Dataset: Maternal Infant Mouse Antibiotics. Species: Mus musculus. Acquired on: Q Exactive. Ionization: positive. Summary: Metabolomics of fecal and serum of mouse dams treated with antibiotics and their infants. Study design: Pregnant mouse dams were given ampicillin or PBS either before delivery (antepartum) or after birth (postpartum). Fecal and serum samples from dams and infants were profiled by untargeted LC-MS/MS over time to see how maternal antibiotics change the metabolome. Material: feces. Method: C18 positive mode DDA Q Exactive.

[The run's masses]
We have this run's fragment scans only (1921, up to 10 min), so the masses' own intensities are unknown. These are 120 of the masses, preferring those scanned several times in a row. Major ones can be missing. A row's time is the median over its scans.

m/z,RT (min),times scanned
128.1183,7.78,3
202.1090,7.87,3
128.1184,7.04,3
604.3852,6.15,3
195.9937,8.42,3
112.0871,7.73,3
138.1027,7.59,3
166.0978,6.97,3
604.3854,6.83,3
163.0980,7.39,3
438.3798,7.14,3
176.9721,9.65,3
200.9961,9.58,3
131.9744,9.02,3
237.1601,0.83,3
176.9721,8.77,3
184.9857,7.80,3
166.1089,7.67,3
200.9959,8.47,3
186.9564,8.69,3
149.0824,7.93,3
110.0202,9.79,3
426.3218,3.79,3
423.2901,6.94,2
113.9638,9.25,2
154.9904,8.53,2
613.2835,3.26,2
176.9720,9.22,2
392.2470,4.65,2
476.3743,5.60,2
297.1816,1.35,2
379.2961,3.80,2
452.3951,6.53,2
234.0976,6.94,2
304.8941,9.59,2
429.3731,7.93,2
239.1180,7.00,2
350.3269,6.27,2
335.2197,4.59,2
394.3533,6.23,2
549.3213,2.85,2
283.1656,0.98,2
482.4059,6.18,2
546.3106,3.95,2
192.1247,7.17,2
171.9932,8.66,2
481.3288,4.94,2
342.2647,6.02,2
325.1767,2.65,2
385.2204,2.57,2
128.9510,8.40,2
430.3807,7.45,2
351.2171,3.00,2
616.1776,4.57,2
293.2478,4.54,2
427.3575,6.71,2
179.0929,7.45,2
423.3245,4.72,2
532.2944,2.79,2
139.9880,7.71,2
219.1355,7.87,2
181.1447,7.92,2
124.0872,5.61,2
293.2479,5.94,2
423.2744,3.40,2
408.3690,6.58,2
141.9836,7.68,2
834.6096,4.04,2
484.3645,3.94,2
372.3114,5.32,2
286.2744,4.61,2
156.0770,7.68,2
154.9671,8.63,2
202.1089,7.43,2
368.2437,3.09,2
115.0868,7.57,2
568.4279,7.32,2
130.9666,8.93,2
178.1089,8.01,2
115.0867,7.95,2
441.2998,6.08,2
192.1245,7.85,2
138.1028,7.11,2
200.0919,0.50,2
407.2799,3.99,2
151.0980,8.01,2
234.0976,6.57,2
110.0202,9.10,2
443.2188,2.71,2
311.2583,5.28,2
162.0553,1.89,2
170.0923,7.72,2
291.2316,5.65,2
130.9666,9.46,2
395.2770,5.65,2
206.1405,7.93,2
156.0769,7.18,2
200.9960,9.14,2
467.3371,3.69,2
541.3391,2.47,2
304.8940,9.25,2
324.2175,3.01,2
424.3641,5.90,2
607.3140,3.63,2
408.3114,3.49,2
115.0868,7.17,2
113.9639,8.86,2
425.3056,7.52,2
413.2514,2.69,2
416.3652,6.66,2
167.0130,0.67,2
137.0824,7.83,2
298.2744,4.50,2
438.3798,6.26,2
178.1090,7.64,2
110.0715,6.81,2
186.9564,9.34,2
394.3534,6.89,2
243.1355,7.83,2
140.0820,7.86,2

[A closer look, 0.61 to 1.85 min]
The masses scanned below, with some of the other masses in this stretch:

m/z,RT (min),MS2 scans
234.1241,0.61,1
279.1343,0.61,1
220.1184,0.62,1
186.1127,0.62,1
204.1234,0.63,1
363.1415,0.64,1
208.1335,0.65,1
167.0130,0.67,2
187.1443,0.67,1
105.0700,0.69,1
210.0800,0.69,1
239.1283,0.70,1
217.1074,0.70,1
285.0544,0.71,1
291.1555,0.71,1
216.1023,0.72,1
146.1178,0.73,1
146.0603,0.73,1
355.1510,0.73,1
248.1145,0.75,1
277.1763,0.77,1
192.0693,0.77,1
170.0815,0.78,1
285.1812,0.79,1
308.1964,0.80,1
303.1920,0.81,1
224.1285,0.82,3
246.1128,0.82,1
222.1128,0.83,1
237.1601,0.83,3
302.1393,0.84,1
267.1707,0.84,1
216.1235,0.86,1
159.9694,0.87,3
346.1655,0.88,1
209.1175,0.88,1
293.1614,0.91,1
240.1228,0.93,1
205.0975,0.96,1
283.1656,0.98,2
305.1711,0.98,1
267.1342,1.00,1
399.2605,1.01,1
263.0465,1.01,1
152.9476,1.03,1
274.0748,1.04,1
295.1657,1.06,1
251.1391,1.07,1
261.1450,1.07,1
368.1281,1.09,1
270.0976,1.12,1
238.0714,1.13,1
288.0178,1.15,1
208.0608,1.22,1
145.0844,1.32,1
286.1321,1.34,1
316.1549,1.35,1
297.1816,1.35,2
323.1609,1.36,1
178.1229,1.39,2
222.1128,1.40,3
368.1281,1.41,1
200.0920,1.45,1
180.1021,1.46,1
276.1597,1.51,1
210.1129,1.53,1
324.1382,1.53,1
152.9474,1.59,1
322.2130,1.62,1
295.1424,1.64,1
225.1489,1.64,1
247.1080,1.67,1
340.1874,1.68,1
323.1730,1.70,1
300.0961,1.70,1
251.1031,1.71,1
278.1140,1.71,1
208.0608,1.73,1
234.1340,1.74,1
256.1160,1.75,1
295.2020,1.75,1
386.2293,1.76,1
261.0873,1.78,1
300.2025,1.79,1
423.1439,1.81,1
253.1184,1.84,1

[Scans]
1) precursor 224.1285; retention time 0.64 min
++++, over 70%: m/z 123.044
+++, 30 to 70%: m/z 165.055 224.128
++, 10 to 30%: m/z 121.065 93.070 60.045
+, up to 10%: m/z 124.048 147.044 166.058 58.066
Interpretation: The ion is C12H18NO3+.
Peaks: m/z 58.066 C3H8N+; m/z 60.045 C2H6NO+; m/z 93.070 C7H9+; m/z 121.065 C8H9O+; m/z 123.044 C7H7O2+; m/z 147.044 C9H7O2+; m/z 165.055 C9H9O3+; m/z 224.128 C12H18NO3+ (precursor)

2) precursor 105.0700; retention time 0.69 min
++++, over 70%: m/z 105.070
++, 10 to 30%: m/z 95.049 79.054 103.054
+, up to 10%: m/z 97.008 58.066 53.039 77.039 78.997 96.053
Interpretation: The ion is C8H9+. This scan alone may not settle the call.

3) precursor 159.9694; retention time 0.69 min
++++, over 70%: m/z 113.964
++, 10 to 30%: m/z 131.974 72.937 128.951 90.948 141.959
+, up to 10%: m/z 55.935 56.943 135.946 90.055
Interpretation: Reads as inorganic or metal-containing ion.

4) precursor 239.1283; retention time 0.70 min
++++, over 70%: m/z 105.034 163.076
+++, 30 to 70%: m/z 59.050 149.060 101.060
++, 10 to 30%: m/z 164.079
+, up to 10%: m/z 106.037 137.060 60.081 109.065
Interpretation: Tentative composition C13H19O4+.
Peaks: m/z 59.050 C3H7O+; m/z 101.060 C5H9O2+; m/z 105.034 C7H5O+; m/z 109.065 C7H9O+; m/z 137.060 C8H9O2+; m/z 149.060 C9H9O2+; m/z 163.076 C10H11O2+

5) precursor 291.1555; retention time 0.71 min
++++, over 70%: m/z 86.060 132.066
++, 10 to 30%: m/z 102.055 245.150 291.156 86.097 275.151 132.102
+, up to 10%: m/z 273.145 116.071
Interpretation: C12H23N2O6+; most likely C12H22N2O6 as [M+H]+. No structure assigned. Likely class: Carboxylic acids and derivatives.
Peaks: m/z 86.060 C4H8NO+; m/z 86.097 C5H12N+; m/z 102.055 C4H8NO2+; m/z 116.071 C5H10NO2+; m/z 132.066 C5H10NO3+; m/z 132.102 C6H14NO2+; m/z 245.150 C11H21N2O4+; m/z 273.145 C12H21N2O5+; m/z 291.156 C12H23N2O6+ (precursor)
Possible structures for C12H22N2O6 [M+H]+ (probability): CCC(C)C(NC(=O)CNC(C(=O)O)C(C)O)C(=O)O (in silico) (0.07); CC(C)CC(NC(=O)CNC(C(=O)O)C(C)O)C(=O)O (in silico) (0.06); none of these (0.87)

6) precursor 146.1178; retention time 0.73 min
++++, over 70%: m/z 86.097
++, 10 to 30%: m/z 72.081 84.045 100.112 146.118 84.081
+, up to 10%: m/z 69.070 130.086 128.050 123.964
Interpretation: The ion is C7H16NO2+.
Peaks: m/z 69.070 C5H9+; m/z 72.081 C4H10N+; m/z 84.045 C4H6NO+; m/z 84.081 C5H10N+; m/z 86.097 C5H12N+; m/z 100.112 C6H14N+; m/z 130.086 C6H12NO2+; m/z 146.118 C7H16NO2+ (precursor)

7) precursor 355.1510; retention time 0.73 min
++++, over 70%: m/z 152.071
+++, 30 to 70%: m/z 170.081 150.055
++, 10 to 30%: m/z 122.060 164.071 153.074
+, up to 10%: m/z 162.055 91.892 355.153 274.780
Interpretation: C16H23N2O7+; most likely C16H22N2O7 as [M+H]+. No structure assigned.
Peaks: m/z 122.060 C7H8NO+; m/z 150.055 C8H8NO2+; m/z 152.071 C8H10NO2+; m/z 162.055 C9H8NO2+; m/z 164.071 C9H10NO2+; m/z 170.081 C8H12NO3+; m/z 355.153 C16H23N2O7+ (precursor)

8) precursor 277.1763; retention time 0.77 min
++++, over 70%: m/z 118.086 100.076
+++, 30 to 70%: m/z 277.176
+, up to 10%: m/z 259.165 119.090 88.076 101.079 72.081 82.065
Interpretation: C12H25N2O5+; most likely C12H24N2O5 as [M+H]+. No structure assigned.
Peaks: m/z 72.081 C4H10N+; m/z 82.065 C5H8N+; m/z 88.076 C4H10NO+; m/z 100.076 C5H10NO+; m/z 118.086 C5H12NO2+; m/z 259.165 C12H23N2O4+; m/z 277.176 C12H25N2O5+ (precursor)

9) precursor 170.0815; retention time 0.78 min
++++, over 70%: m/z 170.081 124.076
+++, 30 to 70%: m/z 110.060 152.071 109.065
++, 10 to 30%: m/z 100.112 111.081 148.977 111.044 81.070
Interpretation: The ion is C8H12NO3+.
Peaks: m/z 81.070 C6H9+; m/z 109.065 C7H9O+; m/z 110.060 C6H8NO+; m/z 111.044 C6H7O2+; m/z 111.081 C7H11O+; m/z 124.076 C7H10NO+; m/z 152.071 C8H10NO2+; m/z 170.081 C8H12NO3+ (precursor)

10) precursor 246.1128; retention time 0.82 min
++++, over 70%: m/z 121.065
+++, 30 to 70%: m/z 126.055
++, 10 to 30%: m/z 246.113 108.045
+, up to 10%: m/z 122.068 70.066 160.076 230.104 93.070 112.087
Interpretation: Tentative composition C14H16NO3+.
Peaks: m/z 70.066 C4H8N+; m/z 93.070 C7H9+; m/z 108.045 C6H6NO+; m/z 121.065 C8H9O+; m/z 126.055 C6H8NO2+; m/z 160.076 C10H10NO+; m/z 246.113 C14H16NO3+ (precursor)

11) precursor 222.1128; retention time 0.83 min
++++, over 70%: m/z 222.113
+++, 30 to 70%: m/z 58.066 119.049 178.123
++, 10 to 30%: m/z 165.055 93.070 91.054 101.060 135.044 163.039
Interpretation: The ion is C12H16NO3+.
Peaks: m/z 58.066 C3H8N+; m/z 91.054 C7H7+; m/z 93.070 C7H9+; m/z 101.060 C5H9O2+; m/z 119.049 C8H7O+; m/z 135.044 C8H7O2+; m/z 163.039 C9H7O3+; m/z 165.055 C9H9O3+; m/z 178.123 C11H16NO+; m/z 222.113 C12H16NO3+ (precursor)

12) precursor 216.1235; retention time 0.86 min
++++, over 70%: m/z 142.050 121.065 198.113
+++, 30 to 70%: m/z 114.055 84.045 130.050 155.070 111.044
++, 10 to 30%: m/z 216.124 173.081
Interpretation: C10H18NO4+; most likely C10H17NO4 as [M+H]+. No structure assigned.
Peaks: m/z 84.045 C4H6NO+; m/z 111.044 C6H7O2+; m/z 114.055 C5H8NO2+; m/z 121.065 C8H9O+; m/z 130.050 C5H8NO3+; m/z 142.050 C6H8NO3+; m/z 155.070 C8H11O3+; m/z 173.081 C8H13O4+; m/z 198.113 C10H16NO3+; m/z 216.124 C10H18NO4+ (precursor)
Possible structures for C10H17NO4 [M+H]+ (probability): CC(C)(O)CCN1C(=O)CCC1C(=O)O (0.42); none of these (0.58)

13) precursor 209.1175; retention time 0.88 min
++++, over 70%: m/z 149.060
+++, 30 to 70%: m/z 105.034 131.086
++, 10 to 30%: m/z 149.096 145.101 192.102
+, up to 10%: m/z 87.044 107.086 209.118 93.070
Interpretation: The ion is C12H17O3+.
Peaks: m/z 87.044 C4H7O2+; m/z 93.070 C7H9+; m/z 105.034 C7H5O+; m/z 107.086 C8H11+; m/z 131.086 C10H11+; m/z 145.101 C11H13+; m/z 149.060 C9H9O2+; m/z 149.096 C10H13O+; m/z 209.118 C12H17O3+ (precursor)

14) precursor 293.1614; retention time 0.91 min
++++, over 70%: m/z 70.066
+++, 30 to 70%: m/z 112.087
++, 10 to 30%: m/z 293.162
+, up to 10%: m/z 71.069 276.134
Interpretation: Tentative composition C14H21N4O3+.
Peaks: m/z 70.066 C4H8N+; m/z 112.087 C5H10N3+; m/z 276.134 C14H18N3O3+; m/z 293.162 C14H21N4O3+ (precursor)

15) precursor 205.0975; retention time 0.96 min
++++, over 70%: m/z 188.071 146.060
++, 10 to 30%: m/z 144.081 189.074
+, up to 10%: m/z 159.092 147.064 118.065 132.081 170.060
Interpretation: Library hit: Tryptophan; C11H12N2O2; [M+H]+; NC(Cc1c[nH]c2ccccc12)C(=O)O. The spectrum does not separate it from O=C(O)CNCc1c[nH]c2ccccc12.
Peaks: m/z 118.065 C8H8N+; m/z 132.081 C9H10N+; m/z 144.081 C10H10N+; m/z 146.060 C9H8NO+; m/z 159.092 C10H11N2+; m/z 170.060 C11H8NO+; m/z 188.071 C11H10NO2+

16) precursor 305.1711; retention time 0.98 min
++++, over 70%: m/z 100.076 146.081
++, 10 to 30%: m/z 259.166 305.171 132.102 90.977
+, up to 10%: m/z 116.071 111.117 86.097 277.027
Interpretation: C13H25N2O6+; most likely C13H24N2O6 as [M+H]+. No structure assigned.
Peaks: m/z 86.097 C5H12N+; m/z 100.076 C5H10NO+; m/z 111.117 C8H15+; m/z 116.071 C5H10NO2+; m/z 132.102 C6H14NO2+; m/z 146.081 C6H12NO3+; m/z 259.166 C12H23N2O4+; m/z 305.171 C13H25N2O6+ (precursor)

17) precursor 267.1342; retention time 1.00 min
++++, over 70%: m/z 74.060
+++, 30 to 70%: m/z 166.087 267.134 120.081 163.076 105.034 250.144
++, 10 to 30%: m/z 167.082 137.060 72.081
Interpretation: C13H18N2O4, [M+H]+: H-Thr-Phe-OH or an isomer (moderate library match). C(c1ccccc1)C(NC(=O)C(N)C(C)O)C(=O)O.
Peaks: m/z 72.081 C4H10N+; m/z 74.060 C3H8NO+; m/z 120.081 C8H10N+; m/z 137.060 C8H9O2+; m/z 166.087 C9H12NO2+; m/z 267.134 C13H19N2O4+ (precursor)

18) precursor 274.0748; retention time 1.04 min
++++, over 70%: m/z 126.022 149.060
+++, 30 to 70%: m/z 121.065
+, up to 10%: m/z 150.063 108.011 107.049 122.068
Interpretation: C11H16NO5S+; most likely C11H15NO5S as [M+H]+. No structure assigned.
Peaks: m/z 107.049 C7H7O+; m/z 108.011 C2H6NO2S+; m/z 121.065 C8H9O+; m/z 126.022 C2H8NO3S+; m/z 149.060 C9H9O2+
Possible structures for C11H15NO5S [M+H]+ (probability): O=C(CCc1cccc(O)c1)NCCS(=O)(=O)O (in silico) (0.19); none of these (0.81)

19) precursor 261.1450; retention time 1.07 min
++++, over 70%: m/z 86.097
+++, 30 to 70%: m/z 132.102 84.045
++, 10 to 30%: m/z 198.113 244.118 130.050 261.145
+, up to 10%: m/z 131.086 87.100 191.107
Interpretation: Neutral formula C11H20N2O5 ([M+H]+); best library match gamma-Glutamylleucine, SMILES CC(C)CC(N=C(O)CCC(N)C(=O)O)C(=O)O. A positional isomer or stereoisomer could give the same spectrum.
Peaks: m/z 84.045 C4H6NO+; m/z 86.097 C5H12N+; m/z 130.050 C5H8NO3+; m/z 132.102 C6H14NO2+; m/z 198.113 C10H16NO3+; m/z 244.118 C11H18NO5+; m/z 261.145 C11H21N2O5+ (precursor)

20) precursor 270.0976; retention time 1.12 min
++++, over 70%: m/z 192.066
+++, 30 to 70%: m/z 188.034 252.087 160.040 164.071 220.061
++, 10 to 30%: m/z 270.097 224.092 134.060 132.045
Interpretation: C12H16NO6+; most likely C12H15NO6 as [M+H]+. No structure assigned.
Peaks: m/z 132.045 C8H6NO+; m/z 134.060 C8H8NO+; m/z 160.040 C9H6NO2+; m/z 164.071 C9H10NO2+; m/z 188.034 C10H6NO3+; m/z 192.066 C10H10NO3+; m/z 220.061 C11H10NO4+; m/z 224.092 C11H14NO4+; m/z 252.087 C12H14NO5+; m/z 270.097 C12H16NO6+ (precursor)

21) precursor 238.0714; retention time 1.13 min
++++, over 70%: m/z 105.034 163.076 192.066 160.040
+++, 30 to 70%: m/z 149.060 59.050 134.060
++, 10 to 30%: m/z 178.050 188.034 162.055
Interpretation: C11H12NO5+; most likely C11H11NO5 as [M+H]+. No structure assigned.
Peaks: m/z 59.050 C3H7O+; m/z 105.034 C7H5O+; m/z 134.060 C8H8NO+; m/z 149.060 C9H9O2+; m/z 160.040 C9H6NO2+; m/z 162.055 C9H8NO2+; m/z 163.076 C10H11O2+; m/z 178.050 C9H8NO3+; m/z 188.034 C10H6NO3+; m/z 192.066 C10H10NO3+

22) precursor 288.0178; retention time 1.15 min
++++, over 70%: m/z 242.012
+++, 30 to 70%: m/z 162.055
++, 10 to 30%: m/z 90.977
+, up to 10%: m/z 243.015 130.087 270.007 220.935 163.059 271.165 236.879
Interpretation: C10H10NO7S+; most likely C10H9NO7S as [M+H]+. No structure assigned.
Peaks: m/z 162.055 C9H8NO2+; m/z 242.012 C9H8NO5S+; m/z 270.007 C10H8NO6S+
Possible structures for C10H9NO7S [M+H]+ (probability): O=C(O)CC1C(=O)Nc2ccc(OS(=O)(=O)O)cc21 (in silico) (0.11); none of these (0.89)

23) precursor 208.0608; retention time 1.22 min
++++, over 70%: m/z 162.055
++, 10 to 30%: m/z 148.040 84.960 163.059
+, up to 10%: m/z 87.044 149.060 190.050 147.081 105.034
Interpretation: C10H10NO4+; most likely C10H9NO4 as [M+H]+. No structure assigned.
Peaks: m/z 87.044 C4H7O2+; m/z 105.034 C7H5O+; m/z 148.040 C8H6NO2+; m/z 149.060 C9H9O2+; m/z 162.055 C9H8NO2+; m/z 190.050 C10H8NO3+

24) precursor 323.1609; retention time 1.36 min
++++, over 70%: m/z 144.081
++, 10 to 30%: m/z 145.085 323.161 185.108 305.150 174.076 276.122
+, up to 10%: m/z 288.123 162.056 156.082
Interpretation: C16H23N2O5+; most likely C16H22N2O5 as [M+H]+. No structure assigned.
Peaks: m/z 144.081 C10H10N+; m/z 156.082 C11H10N+; m/z 162.056 C9H8NO2+; m/z 174.076 C7H12NO4+; m/z 185.108 C12H13N2+; m/z 288.123 C16H18NO4+; m/z 305.150 C16H21N2O4+; m/z 323.161 C16H23N2O5+ (precursor)
Possible structures for C16H22N2O5 [M+H]+ (probability): OCC1OC(O)C(NCCc2c[nH]c3ccccc23)C(O)C1O (in silico) (0.07); NCCc1cn(C2OC(CO)C(O)C(O)C2O)c2ccccc12 (0.06); OCC1OC(NCCc2c[nH]c3ccccc23)C(O)C(O)C1O (in silico) (0.03); none of these (0.84)

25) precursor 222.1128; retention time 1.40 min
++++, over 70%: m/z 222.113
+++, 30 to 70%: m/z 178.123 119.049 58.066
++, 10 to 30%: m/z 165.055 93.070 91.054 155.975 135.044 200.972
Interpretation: The ion is C12H16NO3+.
Peaks: m/z 58.066 C3H8N+; m/z 91.054 C7H7+; m/z 93.070 C7H9+; m/z 119.049 C8H7O+; m/z 135.044 C8H7O2+; m/z 165.055 C9H9O3+; m/z 178.123 C11H16NO+; m/z 222.113 C12H16NO3+ (precursor)

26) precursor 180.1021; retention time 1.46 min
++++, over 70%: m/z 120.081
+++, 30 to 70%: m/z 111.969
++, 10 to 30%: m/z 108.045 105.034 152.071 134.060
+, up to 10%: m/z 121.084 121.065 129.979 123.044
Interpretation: C10H13NO2, seen as [M+H]+; assigned to Methyl l-phenylalaninate, COC(=O)C(N)Cc1ccccc1.
Peaks: m/z 105.034 C7H5O+; m/z 108.045 C6H6NO+; m/z 120.081 C8H10N+ phenylalanine immonium; m/z 121.065 C8H9O+; m/z 123.044 C7H7O2+; m/z 134.060 C8H8NO+; m/z 152.071 C8H10NO2+
Possible structures for C10H13NO2 [M+H]+ (probability): Methyl l-phenylalaninate, COC(=O)C(N)Cc1ccccc1 (0.91); none of these (0.09)

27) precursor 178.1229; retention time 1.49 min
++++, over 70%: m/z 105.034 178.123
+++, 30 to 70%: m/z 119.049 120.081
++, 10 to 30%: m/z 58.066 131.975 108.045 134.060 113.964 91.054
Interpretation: The ion is C11H16NO+.
Peaks: m/z 58.066 C3H8N+; m/z 91.054 C7H7+; m/z 105.034 C7H5O+; m/z 108.045 C6H6NO+; m/z 119.049 C8H7O+; m/z 120.081 C8H10N+; m/z 134.060 C8H8NO+; m/z 178.123 C11H16NO+ (precursor)

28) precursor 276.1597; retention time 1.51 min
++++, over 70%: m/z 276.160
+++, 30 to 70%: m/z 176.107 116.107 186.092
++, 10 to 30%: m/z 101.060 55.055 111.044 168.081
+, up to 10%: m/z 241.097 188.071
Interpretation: The ion is C16H22NO3+.
Peaks: m/z 55.055 C4H7+; m/z 101.060 C5H9O2+; m/z 111.044 C6H7O2+; m/z 116.107 C6H14NO+; m/z 176.107 C11H14NO+; m/z 186.092 C12H12NO+; m/z 188.071 C11H10NO2+; m/z 276.160 C16H22NO3+ (precursor)

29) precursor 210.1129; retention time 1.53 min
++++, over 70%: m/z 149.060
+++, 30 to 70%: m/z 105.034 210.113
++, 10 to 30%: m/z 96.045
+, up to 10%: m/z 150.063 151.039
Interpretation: The ion is C11H16NO3+.
Peaks: m/z 96.045 C5H6NO+; m/z 105.034 C7H5O+; m/z 149.060 C9H9O2+; m/z 151.039 C8H7O3+; m/z 210.113 C11H16NO3+ (precursor)
Possible structures for C11H15NO3 [M+H]+ (probability): N,N-bis(2-hydroxyethyl)benzamide, O=C(c1ccccc1)N(CCO)CCO (0.23); none of these (0.77)

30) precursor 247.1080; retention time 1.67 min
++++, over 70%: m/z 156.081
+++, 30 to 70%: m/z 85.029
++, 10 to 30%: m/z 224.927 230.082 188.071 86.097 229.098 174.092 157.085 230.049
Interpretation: C13H15N2O3+; most likely C13H14N2O3 as [M+H]+. No structure assigned.
Peaks: m/z 85.029 C4H5O2+; m/z 156.081 C11H10N+; m/z 174.092 C11H12NO+; m/z 188.071 C11H10NO2+; m/z 229.098 C13H13N2O2+; m/z 230.082 C13H12NO3+
Possible structures for C13H14N2O3 [M+H]+ (probability): O=C(O)C1Cc2c([nH]c3ccccc23)C(CO)N1 (0.21); none of these (0.79)

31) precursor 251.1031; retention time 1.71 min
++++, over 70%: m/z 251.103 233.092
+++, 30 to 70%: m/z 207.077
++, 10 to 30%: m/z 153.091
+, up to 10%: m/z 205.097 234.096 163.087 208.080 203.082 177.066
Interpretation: The ion is C12H15N2O4+.
Peaks: m/z 153.091 C9H13O2+; m/z 163.087 C9H11N2O+; m/z 177.066 C9H9N2O2+; m/z 203.082 C11H11N2O2+; m/z 205.097 C11H13N2O2+; m/z 207.077 C10H11N2O3+; m/z 233.092 C12H13N2O3+; m/z 251.103 C12H15N2O4+ (precursor)

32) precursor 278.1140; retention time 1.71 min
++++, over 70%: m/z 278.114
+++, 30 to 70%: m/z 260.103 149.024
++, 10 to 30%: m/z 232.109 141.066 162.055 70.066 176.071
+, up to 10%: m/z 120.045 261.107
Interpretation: The ion is C13H16N3O4+.
Peaks: m/z 70.066 C4H8N+; m/z 120.045 C7H6NO+; m/z 141.066 C6H9N2O2+; m/z 149.024 C8H5O3+; m/z 162.055 C9H8NO2+; m/z 176.071 C10H10NO2+; m/z 232.109 C12H14N3O2+; m/z 260.103 C13H14N3O3+; m/z 278.114 C13H16N3O4+ (precursor)

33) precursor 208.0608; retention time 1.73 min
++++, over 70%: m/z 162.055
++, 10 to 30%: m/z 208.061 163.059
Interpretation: C10H10NO4+; most likely C10H9NO4 as [M+H]+. No structure assigned.
Peaks: m/z 162.055 C9H8NO2+; m/z 208.061 C10H10NO4+ (precursor)

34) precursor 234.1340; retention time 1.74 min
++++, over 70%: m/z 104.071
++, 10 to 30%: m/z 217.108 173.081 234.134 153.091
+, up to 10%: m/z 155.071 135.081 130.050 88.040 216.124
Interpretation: C10H20NO5+; most likely C10H19NO5 as [M+H]+. No structure assigned.
Peaks: m/z 88.040 C3H6NO2+; m/z 104.071 C4H10NO2+; m/z 130.050 C5H8NO3+; m/z 135.081 C9H11O+; m/z 153.091 C9H13O2+; m/z 155.071 C8H11O3+; m/z 173.081 C8H13O4+; m/z 216.124 C10H18NO4+; m/z 217.108 C10H17O5+; m/z 234.134 C10H20NO5+ (precursor)
Possible structures for C10H19NO5 [M+H]+ (probability): Methyl pantothenate, COC(=O)CCNC(=O)C(O)C(C)(C)CO (0.49); none of these (0.51)

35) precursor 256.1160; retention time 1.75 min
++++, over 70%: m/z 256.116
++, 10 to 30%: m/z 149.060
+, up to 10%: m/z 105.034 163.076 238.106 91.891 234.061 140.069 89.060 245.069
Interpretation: Appears at about the same time as scan 34, and together they fit one molecule, C10H19NO5, as [M+H]+ there and [M+Na]+ here. [M+Na]+ of C10H19NO5; a weak lead is Methyl pantothenate, COC(=O)CCNC(=O)C(O)C(C)(C)CO or something close to it. This ion alone may not settle the call.
Peaks: m/z 89.060 C4H9O2+; m/z 105.034 C7H5O+; m/z 140.069 C5H11NNaO2+; m/z 149.060 C9H9O2+; m/z 163.076 C10H11O2+; m/z 238.106 C10H17NNaO4+; m/z 256.116 C10H19NNaO5+ (precursor)

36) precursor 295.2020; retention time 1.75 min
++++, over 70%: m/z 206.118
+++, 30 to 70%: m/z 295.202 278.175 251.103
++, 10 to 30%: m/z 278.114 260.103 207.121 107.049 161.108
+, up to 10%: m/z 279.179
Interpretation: The ion is C16H27N2O3+.
Peaks: m/z 107.049 C7H7O+; m/z 161.108 C10H13N2+; m/z 206.118 C12H16NO2+; m/z 278.175 C16H24NO3+; m/z 295.202 C16H27N2O3+ (precursor)

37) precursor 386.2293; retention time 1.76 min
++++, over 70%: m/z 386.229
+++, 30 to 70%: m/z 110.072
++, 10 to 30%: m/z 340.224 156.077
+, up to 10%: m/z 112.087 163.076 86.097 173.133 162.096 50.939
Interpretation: Tentative composition C18H32N3O6+. Likely class: Carboxylic acids and derivatives.
Peaks: m/z 86.097 C5H12N+; m/z 110.072 C5H8N3+; m/z 112.087 C5H10N3+; m/z 156.077 C6H10N3O2+; m/z 163.076 C10H11O2+; m/z 173.133 C13H17+; m/z 340.224 C17H30N3O4+; m/z 386.229 C18H32N3O6+ (precursor)

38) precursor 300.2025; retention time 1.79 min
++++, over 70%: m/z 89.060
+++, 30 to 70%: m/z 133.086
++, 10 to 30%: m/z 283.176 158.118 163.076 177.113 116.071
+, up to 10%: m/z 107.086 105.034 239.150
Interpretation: The ion is C12H30NO7+.
Peaks: m/z 89.060 C4H9O2+; m/z 105.034 C7H5O+; m/z 107.086 C8H11+; m/z 133.086 C6H13O3+; m/z 158.118 C8H16NO2+; m/z 163.076 C10H11O2+; m/z 239.150 C10H23O6+; m/z 283.176 C12H27O7+

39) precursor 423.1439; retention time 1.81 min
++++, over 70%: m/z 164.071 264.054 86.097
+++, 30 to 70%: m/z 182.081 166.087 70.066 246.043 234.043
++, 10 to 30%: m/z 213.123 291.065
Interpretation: Candidate ion formulas, none certain: C16H27N2O9S+, score 0.72. Top candidate: [M+H]+ of C16H26N2O9S. Assuming C16H27N2O9S+: fragment formulas: 291.065 C10H15N2O6S+, 264.054 C9H14NO6S+, 246.043 C9H12NO5S+, 234.043 C8H12NO5S+, 213.123 C10H17N2O3+, 182.081 C9H12NO3+, 166.087 C9H12NO2+, 164.071 C9H10NO2+, 86.097 C5H12N+, 70.066 C4H8N+.

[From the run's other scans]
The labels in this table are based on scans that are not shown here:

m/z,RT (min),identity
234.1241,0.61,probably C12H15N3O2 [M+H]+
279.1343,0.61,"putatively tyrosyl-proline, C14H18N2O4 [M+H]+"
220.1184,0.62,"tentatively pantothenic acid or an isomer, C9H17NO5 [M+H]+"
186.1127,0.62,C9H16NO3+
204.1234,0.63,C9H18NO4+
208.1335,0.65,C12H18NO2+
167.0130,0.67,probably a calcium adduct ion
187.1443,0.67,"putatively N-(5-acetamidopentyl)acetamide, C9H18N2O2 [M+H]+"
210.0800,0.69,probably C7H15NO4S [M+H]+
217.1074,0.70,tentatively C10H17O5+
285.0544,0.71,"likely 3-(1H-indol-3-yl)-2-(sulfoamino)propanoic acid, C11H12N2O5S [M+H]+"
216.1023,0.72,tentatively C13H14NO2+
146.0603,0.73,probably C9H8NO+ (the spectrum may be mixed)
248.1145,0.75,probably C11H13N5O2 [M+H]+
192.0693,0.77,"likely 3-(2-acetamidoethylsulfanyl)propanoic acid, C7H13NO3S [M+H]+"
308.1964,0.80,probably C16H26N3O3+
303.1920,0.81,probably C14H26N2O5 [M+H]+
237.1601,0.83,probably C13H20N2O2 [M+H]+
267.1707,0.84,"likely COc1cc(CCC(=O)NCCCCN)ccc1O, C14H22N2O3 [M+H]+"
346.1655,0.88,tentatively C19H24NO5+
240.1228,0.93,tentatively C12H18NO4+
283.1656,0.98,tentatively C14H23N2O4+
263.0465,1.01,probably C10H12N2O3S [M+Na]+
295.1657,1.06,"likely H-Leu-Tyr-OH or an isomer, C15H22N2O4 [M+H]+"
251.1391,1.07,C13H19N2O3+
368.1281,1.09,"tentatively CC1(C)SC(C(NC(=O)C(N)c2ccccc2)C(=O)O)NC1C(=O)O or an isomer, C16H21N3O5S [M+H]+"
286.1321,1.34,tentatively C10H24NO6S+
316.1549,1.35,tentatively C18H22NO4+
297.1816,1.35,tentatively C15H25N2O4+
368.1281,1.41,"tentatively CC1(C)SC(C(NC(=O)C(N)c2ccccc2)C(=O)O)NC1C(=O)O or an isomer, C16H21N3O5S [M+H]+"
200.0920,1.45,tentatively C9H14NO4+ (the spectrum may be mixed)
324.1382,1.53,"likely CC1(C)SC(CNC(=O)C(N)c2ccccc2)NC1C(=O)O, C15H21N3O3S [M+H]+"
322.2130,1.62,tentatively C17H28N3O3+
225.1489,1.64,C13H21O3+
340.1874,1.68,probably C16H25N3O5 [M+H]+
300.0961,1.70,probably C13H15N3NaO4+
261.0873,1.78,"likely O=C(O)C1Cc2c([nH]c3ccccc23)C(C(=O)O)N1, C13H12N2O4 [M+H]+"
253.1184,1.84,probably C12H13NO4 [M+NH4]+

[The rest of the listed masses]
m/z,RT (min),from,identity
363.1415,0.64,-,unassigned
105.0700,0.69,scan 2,probably C8H9+
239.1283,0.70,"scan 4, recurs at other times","tentatively C13H19O4+ (perhaps background, or a peak's tail)"
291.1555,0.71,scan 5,probably C12H22N2O6 [M+H]+
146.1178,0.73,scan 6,C7H16NO2+
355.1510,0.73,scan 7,probably C16H22N2O7 [M+H]+
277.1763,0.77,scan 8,probably C12H24N2O5 [M+H]+
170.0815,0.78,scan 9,C8H12NO3+
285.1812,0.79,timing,probably [M+H-H2O]+ of the molecule that gives 303.1920 (C14H26N2O5)
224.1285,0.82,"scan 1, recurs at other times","C12H18NO3+ (perhaps background, or a peak's tail)"
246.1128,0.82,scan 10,tentatively C14H16NO3+
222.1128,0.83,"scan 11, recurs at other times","C12H16NO3+ (perhaps background, or a peak's tail)"
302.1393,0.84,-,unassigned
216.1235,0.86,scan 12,probably C10H17NO4 [M+H]+
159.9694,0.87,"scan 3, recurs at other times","probably an inorganic or metal-containing ion (perhaps background, or a peak's tail)"
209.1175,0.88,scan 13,C12H17O3+
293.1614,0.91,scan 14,tentatively C14H21N4O3+
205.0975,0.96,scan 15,"putatively Tryptophan or an isomer, C11H12N2O2 [M+H]+"
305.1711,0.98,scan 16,probably C13H24N2O6 [M+H]+
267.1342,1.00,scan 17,"tentatively H-Thr-Phe-OH or an isomer, C13H18N2O4 [M+H]+"
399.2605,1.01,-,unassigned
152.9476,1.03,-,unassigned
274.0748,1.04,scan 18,probably C11H15NO5S [M+H]+
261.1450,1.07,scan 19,"putatively gamma-Glutamylleucine or an isomer, C11H20N2O5 [M+H]+"
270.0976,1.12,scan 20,probably C12H15NO6 [M+H]+
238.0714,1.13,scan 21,probably C11H11NO5 [M+H]+
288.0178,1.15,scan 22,probably C10H9NO7S [M+H]+
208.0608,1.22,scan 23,probably C10H9NO4 [M+H]+
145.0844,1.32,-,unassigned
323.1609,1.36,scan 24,probably C16H22N2O5 [M+H]+
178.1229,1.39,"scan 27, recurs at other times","C11H16NO+ (perhaps background, or a peak's tail)"
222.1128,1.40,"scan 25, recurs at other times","C12H16NO3+ (perhaps background, or a peak's tail)"
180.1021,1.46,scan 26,"Methyl l-phenylalaninate, C10H13NO2 [M+H]+"
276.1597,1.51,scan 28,C16H22NO3+
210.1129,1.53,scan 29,C11H16NO3+
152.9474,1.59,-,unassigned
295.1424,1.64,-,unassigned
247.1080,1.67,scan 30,probably C13H14N2O3 [M+H]+
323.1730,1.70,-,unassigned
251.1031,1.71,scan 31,C12H15N2O4+
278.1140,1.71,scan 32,C13H16N3O4+
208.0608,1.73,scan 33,probably C10H9NO4 [M+H]+
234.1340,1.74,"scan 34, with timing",probably [M+H]+ of the molecule that gives 256.1160 (tentatively Methyl pantothenate or an isomer)
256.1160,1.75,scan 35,"tentatively Methyl pantothenate or an isomer, C10H19NO5 [M+Na]+"
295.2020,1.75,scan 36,C16H27N2O3+
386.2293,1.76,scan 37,tentatively C18H32N3O6+
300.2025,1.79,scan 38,C12H30NO7+
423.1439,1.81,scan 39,unassigned

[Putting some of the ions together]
- At 0.81 min, 2 masses probably come from one molecule, C14H26N2O5: 303.1920 [M+H]+ and 285.1812 [M+H-H2O]+.
- At 1.75 min, 2 masses probably come from one molecule, tentatively Methyl pantothenate or an isomer (C10H19NO5): 256.1160 [M+Na]+ and 234.1340 [M+H]+.